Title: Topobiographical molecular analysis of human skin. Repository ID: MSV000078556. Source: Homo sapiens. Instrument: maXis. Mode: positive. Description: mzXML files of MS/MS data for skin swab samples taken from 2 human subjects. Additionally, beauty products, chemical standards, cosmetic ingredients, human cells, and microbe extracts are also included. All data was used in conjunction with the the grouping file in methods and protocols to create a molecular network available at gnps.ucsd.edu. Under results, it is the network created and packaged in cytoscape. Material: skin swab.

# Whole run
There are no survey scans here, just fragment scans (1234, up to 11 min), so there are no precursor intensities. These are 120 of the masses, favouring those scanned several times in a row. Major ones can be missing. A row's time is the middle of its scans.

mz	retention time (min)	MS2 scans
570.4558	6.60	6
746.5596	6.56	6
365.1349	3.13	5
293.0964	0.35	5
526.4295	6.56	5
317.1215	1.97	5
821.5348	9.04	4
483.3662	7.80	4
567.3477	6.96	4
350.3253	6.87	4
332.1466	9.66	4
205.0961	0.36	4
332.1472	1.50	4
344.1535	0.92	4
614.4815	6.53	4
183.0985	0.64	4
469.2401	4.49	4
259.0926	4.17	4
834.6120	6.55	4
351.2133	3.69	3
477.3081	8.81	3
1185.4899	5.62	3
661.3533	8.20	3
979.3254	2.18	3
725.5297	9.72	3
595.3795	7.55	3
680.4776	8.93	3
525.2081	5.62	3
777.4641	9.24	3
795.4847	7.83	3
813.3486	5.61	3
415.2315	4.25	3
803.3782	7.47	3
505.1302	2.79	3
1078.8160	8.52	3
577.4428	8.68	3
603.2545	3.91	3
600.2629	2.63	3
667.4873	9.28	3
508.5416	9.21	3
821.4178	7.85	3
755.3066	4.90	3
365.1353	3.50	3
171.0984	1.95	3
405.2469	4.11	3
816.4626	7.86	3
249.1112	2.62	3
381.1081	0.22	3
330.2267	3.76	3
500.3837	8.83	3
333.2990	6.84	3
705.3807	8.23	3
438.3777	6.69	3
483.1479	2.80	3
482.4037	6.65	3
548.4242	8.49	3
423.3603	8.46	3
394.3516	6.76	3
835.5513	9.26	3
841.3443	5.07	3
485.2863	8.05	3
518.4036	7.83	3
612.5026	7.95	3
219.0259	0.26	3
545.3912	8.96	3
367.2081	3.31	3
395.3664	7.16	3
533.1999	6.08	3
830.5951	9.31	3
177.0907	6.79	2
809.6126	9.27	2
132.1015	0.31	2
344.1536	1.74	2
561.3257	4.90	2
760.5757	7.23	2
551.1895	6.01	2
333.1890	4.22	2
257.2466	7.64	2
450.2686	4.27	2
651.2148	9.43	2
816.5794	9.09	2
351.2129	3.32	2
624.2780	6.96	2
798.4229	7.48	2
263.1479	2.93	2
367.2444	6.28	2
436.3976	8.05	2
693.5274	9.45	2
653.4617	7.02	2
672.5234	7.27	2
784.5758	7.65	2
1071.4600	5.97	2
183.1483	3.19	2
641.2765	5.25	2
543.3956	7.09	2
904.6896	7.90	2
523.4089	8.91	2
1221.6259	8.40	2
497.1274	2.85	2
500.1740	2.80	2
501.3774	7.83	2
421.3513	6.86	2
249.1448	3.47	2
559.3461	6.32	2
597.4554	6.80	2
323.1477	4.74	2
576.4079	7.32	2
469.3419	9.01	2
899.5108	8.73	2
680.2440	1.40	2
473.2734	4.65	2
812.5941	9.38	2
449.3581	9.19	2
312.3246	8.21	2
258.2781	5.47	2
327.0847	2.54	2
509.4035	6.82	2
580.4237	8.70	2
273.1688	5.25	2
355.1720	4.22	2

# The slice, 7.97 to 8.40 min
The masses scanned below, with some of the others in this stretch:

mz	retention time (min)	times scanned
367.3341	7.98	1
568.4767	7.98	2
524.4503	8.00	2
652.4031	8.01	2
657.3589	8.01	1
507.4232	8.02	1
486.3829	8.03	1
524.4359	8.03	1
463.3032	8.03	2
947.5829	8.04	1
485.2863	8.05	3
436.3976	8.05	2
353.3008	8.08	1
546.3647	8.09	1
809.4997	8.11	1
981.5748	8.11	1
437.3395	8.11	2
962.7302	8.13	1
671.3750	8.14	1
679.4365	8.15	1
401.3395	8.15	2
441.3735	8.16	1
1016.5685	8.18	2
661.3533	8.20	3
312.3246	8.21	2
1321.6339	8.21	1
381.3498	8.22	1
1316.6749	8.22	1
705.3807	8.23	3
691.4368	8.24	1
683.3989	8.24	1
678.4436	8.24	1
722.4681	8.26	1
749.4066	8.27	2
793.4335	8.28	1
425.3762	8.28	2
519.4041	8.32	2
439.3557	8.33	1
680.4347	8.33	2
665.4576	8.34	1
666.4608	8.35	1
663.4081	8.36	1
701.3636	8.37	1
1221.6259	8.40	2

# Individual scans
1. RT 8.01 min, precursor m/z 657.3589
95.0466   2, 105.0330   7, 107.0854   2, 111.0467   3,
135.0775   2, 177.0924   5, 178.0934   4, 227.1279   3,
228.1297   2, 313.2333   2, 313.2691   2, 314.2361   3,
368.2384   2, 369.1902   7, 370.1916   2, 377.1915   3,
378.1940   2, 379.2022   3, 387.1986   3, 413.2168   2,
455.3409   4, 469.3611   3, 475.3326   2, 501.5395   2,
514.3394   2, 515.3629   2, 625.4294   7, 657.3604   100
Likely formula C35H54O10 ([M+Na]+, ion C35H54NaO10+). Another ion of the same compound would help confirm this.
Assigned peaks: 95.0466 C4H8NaO+ | 105.0330 C7H5O+ | 107.0854 C8H11+ | 135.0775 C7H12NaO+ | 227.1279 C12H19O4+ | 313.2691 C19H37O3+ | 657.3604 precursor

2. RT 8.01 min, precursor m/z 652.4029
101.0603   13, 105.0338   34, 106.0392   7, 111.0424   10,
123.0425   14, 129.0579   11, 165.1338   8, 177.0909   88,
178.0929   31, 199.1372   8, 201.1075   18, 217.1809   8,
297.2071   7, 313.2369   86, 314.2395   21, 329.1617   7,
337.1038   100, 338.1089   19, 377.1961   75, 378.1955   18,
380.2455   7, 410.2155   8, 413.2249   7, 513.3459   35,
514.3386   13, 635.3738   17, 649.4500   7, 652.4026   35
Elutes with scan 1, and together they fit one molecule, C35H54O10, as [M+Na]+ there and [M+NH4]+ here. So this ion is probably C35H58NO10+.
Assigned peaks: 101.0603 C5H9O2+ | 105.0338 C7H5O+ | 111.0424 C6H7O2+ | 123.0425 C7H7O2+ | 177.0909 C11H13O2+ | 313.2369 C18H33O4+ | 337.1038 C20H17O5+ | 377.1961 C21H29O6+ | 380.2455 C21H34NO5+ | 410.2155 C21H32NO7+ | 514.3386 C27H48NO8+ loss of C8H10O2 | 635.3738 C35H55O10+ loss of NH3 | 652.4026 precursor

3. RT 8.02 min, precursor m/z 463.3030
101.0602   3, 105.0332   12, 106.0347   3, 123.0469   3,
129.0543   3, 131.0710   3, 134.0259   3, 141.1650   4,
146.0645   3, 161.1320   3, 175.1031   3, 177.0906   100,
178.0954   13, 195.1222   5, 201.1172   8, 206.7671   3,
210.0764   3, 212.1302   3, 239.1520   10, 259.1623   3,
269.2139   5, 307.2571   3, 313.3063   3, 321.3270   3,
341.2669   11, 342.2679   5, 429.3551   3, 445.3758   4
Likely formula C27H42O6 ([M+H]+, ion C27H43O6+).
Assigned peaks: 105.0332 C7H5O+ | 177.0906 C11H13O2+ | 195.1222 C8H19O5+ | 341.2669 C20H37O4+ loss of C7H6O2

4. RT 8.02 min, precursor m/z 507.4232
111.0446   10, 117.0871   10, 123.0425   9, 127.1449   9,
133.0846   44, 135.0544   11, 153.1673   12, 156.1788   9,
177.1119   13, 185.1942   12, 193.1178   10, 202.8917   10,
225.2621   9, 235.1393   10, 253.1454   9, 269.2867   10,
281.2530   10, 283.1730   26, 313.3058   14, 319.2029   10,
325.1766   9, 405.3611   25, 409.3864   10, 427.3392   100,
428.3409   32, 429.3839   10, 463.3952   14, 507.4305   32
Ion formula C28H59O7+; adduct and structure open. Another ion of the same compound would help confirm this.
Assigned peaks: 111.0446 C6H7O2+ | 123.0425 C7H7O2+ | 283.1730 C12H27O7+ | 313.3058 C20H41O2+ loss of C8H18O5 | 427.3392 C25H47O5+ | 463.3952 C26H55O6+ loss of C2H4O

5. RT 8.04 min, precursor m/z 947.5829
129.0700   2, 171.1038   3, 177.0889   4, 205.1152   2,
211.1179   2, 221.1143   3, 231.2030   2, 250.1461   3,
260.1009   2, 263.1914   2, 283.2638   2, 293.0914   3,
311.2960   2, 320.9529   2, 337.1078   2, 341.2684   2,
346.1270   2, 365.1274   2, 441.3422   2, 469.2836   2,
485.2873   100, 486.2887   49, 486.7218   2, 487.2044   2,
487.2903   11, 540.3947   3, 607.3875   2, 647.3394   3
Comes out with scan 3, and the two masses fit one molecule, C27H42O6, as [M+H]+ there and [2M+Na]+ here. So this ion is probably C54H84NaO12+.

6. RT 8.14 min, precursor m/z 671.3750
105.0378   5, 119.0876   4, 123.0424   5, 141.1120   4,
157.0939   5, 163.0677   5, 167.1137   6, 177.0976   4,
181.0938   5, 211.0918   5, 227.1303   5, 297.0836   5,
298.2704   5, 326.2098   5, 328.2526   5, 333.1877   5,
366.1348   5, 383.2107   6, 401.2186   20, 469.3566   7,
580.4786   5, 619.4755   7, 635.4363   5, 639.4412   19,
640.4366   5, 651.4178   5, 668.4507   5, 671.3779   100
Best ion formula, uncertain: C36H56NaO10+. Another ion of the same compound would help confirm this.

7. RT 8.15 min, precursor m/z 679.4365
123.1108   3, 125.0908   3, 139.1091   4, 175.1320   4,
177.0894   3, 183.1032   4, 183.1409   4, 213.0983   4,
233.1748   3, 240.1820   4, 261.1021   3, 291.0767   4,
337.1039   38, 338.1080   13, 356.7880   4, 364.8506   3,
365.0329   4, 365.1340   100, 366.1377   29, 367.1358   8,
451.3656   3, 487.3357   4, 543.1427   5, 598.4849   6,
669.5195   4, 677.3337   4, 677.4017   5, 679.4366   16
Best ion formula, uncertain: C36H64NaO10+.
Assigned peaks: 175.1320 C9H19O3+ | 679.4366 precursor

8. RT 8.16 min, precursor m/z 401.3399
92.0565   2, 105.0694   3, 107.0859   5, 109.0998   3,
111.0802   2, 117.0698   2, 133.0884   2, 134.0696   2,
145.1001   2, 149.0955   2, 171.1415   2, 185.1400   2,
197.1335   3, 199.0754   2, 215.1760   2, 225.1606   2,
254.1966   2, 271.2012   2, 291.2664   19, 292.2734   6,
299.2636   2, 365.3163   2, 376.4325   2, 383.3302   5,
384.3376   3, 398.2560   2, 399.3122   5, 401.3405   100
Best ion formula, uncertain: C27H45O2+.
Assigned peaks: 105.0694 C8H9+ | 107.0859 C8H11+ | 109.0998 C8H13+ | 111.0802 C7H11O+ | 117.0698 C9H9+ | 145.1001 C11H13+ | 149.0955 C10H13O+ | 197.1335 C15H17+ | 215.1760 C16H23+ loss of C11H22O2 | 271.2012 C19H27O+ loss of C8H18O | 291.2664 C20H35O+ loss of C7H10O | 365.3163 C27H41+ loss of 2 H2O | 383.3302 C27H43O+ loss of H2O | 401.3405 precursor
Possible structures for C27H44O2 [M+H]+ (probability): alfacalcidol, C=C1C(=CC=C2CCCC3(C)C2CCC3C(C)CCCC(C)C)CC(O)CC1O (32%) | cholesta-5,7-dien-3beta,25-diol, CC(CCCC(C)(C)O)C1CCC2C3=CC=C4CC(O)CCC4(C)C3CCC21C (7%) | Cholesta-5,7-diene-1,3-diol, CC(C)CCCC(C)C1CCC2C3=CC=C4CC(O)CC(O)C4(C)C3CCC21C (6%) | CC(C)CCCC(C)C1CCC2C1(C)CCC1C3(C)CCC(O)CC3=CC3OC312 (6%) | something else (49%)

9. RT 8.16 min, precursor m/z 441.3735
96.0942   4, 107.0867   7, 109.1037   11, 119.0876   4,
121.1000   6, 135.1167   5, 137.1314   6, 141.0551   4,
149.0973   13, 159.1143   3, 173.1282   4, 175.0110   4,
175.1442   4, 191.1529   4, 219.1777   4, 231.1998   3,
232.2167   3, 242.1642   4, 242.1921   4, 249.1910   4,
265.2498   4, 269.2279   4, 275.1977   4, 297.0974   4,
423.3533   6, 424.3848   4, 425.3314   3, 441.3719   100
Best ion formula, uncertain: C30H49O2+.

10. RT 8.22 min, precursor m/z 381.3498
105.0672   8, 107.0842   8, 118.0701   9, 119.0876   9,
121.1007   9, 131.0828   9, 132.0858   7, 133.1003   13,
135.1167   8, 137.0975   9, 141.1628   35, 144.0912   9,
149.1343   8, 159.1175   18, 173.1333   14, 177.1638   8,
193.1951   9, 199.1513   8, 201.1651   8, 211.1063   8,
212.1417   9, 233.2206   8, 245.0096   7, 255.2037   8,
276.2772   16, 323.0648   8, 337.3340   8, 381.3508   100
Best ion formula, uncertain: C28H45+. A better scan would help confirm this.

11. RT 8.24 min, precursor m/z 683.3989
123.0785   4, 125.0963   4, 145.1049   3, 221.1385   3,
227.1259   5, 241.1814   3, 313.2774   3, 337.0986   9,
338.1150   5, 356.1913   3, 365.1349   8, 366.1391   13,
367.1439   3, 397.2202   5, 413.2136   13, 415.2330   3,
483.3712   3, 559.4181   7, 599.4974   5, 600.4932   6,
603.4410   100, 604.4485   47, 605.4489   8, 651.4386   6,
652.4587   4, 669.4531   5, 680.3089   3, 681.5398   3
Likely formula C31H64O12S ([M+Na]+, ion C31H64NaO12S+). A better scan would help confirm this.
Assigned peaks: 397.2202 C18H37O7S+ | 413.2136 C18H37O8S+ | 559.4181 C29H60NaO8+ loss of C2H4O4S | 603.4410 C31H64NaO9+ loss of SO3
Possible structures for C31H64O12S [M+Na]+ (probability): CCCCCCCCCCCCCCCOCCOCCOCCOCCOCCOCCOCCOCCOS(=O)(=O)O (in silico) (13%) | something else (87%)

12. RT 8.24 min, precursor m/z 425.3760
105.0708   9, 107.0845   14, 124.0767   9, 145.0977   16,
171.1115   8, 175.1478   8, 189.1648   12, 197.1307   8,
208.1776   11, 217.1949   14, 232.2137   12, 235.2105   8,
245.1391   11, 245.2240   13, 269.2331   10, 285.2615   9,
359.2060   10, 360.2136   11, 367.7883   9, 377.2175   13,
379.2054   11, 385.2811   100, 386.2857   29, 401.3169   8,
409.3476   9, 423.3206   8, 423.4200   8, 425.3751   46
Ion formula C30H49O+; adduct and structure open. A better scan would help confirm this. Some main peaks are unassigned, so the spectrum may be mixed.

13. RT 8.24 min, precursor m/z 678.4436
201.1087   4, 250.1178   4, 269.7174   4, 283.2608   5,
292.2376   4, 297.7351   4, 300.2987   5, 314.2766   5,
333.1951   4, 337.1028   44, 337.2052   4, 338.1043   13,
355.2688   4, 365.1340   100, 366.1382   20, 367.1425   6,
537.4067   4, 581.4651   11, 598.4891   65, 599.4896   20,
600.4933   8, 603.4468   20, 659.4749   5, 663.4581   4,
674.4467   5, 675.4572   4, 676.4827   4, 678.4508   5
Comes out with scan 11, and together they fit one molecule, C31H64O12S, as [M+Na]+ there and [M+NH4]+ here. The ion is then C31H68NO12S+.

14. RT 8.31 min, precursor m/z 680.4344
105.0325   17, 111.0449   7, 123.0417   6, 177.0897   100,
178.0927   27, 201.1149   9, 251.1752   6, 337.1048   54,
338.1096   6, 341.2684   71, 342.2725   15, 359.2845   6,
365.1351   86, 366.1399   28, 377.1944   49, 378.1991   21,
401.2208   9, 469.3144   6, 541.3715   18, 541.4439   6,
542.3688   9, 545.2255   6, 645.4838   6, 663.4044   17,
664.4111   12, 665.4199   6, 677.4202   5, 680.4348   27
Likely formula C37H58O10 ([M+NH4]+, ion C37H62NO10+).
Assigned peaks: 105.0325 C7H5O+ | 111.0449 C6H7O2+ | 123.0417 C7H7O2+ | 177.0897 C11H13O2+ | 251.1752 C19H23+ | 337.1048 C20H17O5+ | 341.2684 C20H37O4+ | 365.1351 C22H21O5+ | 377.1944 C21H29O6+ | 469.3144 C26H45O7+ | 541.3715 C30H53O8+ loss of C7H9NO2 | 542.3688 C29H52NO8+ loss of C8H10O2 | 663.4044 C37H59O10+ loss of NH3 | 680.4348 precursor

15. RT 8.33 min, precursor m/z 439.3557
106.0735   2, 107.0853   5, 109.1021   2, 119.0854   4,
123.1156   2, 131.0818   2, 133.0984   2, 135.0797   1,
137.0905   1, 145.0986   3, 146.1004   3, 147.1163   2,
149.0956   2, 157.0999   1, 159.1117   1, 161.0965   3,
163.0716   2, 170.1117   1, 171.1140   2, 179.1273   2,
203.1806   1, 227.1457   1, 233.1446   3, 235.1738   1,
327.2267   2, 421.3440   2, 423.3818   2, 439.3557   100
Best ion formula, uncertain: C30H47O2+.

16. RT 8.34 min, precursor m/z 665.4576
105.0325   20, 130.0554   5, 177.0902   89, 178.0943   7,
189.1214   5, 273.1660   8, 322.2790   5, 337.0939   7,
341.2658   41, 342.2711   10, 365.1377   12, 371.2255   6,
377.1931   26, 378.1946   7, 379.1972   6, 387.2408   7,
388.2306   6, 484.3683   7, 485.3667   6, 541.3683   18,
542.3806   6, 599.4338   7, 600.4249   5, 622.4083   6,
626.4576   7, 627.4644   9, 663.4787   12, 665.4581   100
Best ion formula, uncertain: C36H66NaO9+.
Assigned peaks: 105.0325 C7H5O+ | 177.0902 C11H13O2+ | 371.2255 C16H35O9+ | 377.1931 C19H30NaO6+ | 665.4581 precursor

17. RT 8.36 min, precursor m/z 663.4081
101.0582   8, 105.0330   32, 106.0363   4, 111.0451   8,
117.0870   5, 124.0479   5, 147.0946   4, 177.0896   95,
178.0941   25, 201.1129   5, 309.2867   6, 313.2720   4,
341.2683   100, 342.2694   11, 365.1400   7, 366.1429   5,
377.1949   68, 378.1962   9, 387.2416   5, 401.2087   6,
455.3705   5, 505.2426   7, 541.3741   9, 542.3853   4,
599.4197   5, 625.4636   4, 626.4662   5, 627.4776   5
Comes out with scan 14, and together they fit one molecule, C37H58O10, as [M+NH4]+ there and [M+H]+ here. That would make the ion C37H59O10+.
Assigned peaks: 101.0582 C5H9O2+ | 105.0330 C7H5O+ | 111.0451 C6H7O2+ | 177.0896 C11H13O2+ | 201.1129 C10H17O4+ | 313.2720 C19H37O3+ | 341.2683 C20H37O4+ | 365.1400 C15H25O10+ | 377.1949 C21H29O6+ | 455.3705 C27H51O5+ | 505.2426 C27H37O9+ loss of C10H22O | 541.3741 C30H53O8+ loss of C7H6O2

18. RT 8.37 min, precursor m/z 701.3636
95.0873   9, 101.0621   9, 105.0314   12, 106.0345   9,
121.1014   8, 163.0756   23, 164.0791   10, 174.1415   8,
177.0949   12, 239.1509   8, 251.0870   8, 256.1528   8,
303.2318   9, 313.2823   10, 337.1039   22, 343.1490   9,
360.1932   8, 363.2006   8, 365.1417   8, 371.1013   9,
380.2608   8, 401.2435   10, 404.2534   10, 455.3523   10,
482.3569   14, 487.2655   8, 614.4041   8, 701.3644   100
Elutes with scan 14, and the two masses fit one molecule, C37H58O10, as [M+NH4]+ there and [M+K]+ here. That would make the ion C37H58KO10+.
Assigned peaks: 105.0314 C7H5O+ | 121.1014 C9H13+ | 163.0756 C10H11O2+ | 303.2318 C20H31O2+ | 363.2006 C17H31O8+ | 365.1417 C15H25O10+ | 401.2435 C23H38KO3+ | 701.3644 precursor

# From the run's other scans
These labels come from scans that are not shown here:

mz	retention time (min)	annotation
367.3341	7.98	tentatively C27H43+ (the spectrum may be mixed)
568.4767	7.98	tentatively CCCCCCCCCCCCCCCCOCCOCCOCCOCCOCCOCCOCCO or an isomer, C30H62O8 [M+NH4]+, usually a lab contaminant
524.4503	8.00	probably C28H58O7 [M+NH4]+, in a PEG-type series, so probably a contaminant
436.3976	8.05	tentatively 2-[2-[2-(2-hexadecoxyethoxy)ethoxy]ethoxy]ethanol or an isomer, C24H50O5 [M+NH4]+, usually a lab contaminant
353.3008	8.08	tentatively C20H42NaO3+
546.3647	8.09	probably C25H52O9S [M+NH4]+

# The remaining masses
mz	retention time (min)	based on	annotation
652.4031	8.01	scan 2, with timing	probably [M+NH4]+ of the molecule that gives 657.3589 (C35H54O10)
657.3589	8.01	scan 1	probably C35H54O10 [M+Na]+
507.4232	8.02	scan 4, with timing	probably [M+H]+ of the molecule that gives 524.4503 (C28H58O7), in a PEG-type series, so probably a contaminant
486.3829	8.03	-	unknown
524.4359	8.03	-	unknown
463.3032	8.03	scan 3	probably C27H42O6 [M+H]+
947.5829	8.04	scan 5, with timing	probably [2M+Na]+ of the molecule that gives 463.3032 (C27H42O6)
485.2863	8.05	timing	probably [M+Na]+ of the molecule that gives 463.3032 (C27H42O6)
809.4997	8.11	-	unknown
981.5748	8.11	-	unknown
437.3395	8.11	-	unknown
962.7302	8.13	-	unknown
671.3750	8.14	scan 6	tentatively C36H56NaO10+
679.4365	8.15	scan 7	tentatively C36H64NaO10+
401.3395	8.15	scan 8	tentatively C27H45O2+
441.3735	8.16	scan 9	tentatively C30H49O2+
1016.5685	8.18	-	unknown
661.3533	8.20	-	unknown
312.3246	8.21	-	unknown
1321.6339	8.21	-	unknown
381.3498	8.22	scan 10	tentatively C28H45+
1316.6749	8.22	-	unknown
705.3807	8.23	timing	probably [M+2Na-H]+ of the molecule that gives 683.3989 (C31H64O12S)
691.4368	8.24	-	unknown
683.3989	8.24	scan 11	probably C31H64O12S [M+Na]+
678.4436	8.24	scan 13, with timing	probably [M+NH4]+ of the molecule that gives 683.3989 (C31H64O12S)
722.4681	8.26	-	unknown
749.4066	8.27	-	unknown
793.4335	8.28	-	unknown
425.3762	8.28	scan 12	probably C30H49O+ (the spectrum may be mixed)
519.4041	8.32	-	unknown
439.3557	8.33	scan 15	tentatively C30H47O2+
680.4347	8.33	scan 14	probably C37H58O10 [M+NH4]+
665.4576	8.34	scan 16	tentatively C36H66NaO9+
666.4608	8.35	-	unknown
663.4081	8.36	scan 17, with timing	probably [M+H]+ of the molecule that gives 680.4347 (C37H58O10)
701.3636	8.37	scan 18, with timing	probably [M+K]+ of the molecule that gives 680.4347 (C37H58O10)
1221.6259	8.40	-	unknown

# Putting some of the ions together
- At 8.00 min, 2 masses probably come from one molecule, C28H58O7, in a PEG-type series, so probably a contaminant: 524.4503 [M+NH4]+ and 507.4232 [M+H]+.
- At 8.01 min, 2 masses probably come from one molecule, C35H54O10: 657.3589 [M+Na]+ and 652.4031 [M+NH4]+.
- At 8.03 min, 3 masses probably come from one molecule, C27H42O6: 463.3032 [M+H]+, 485.2863 [M+Na]+ and 947.5829 [2M+Na]+.
- At 8.24 min, 3 masses probably come from one molecule, C31H64O12S: 683.3989 [M+Na]+, 678.4436 [M+NH4]+ and 705.3807 [M+2Na-H]+.
- At 8.33 min, 3 masses probably come from one molecule, C37H58O10: 680.4347 [M+NH4]+, 663.4081 [M+H]+ and 701.3636 [M+K]+.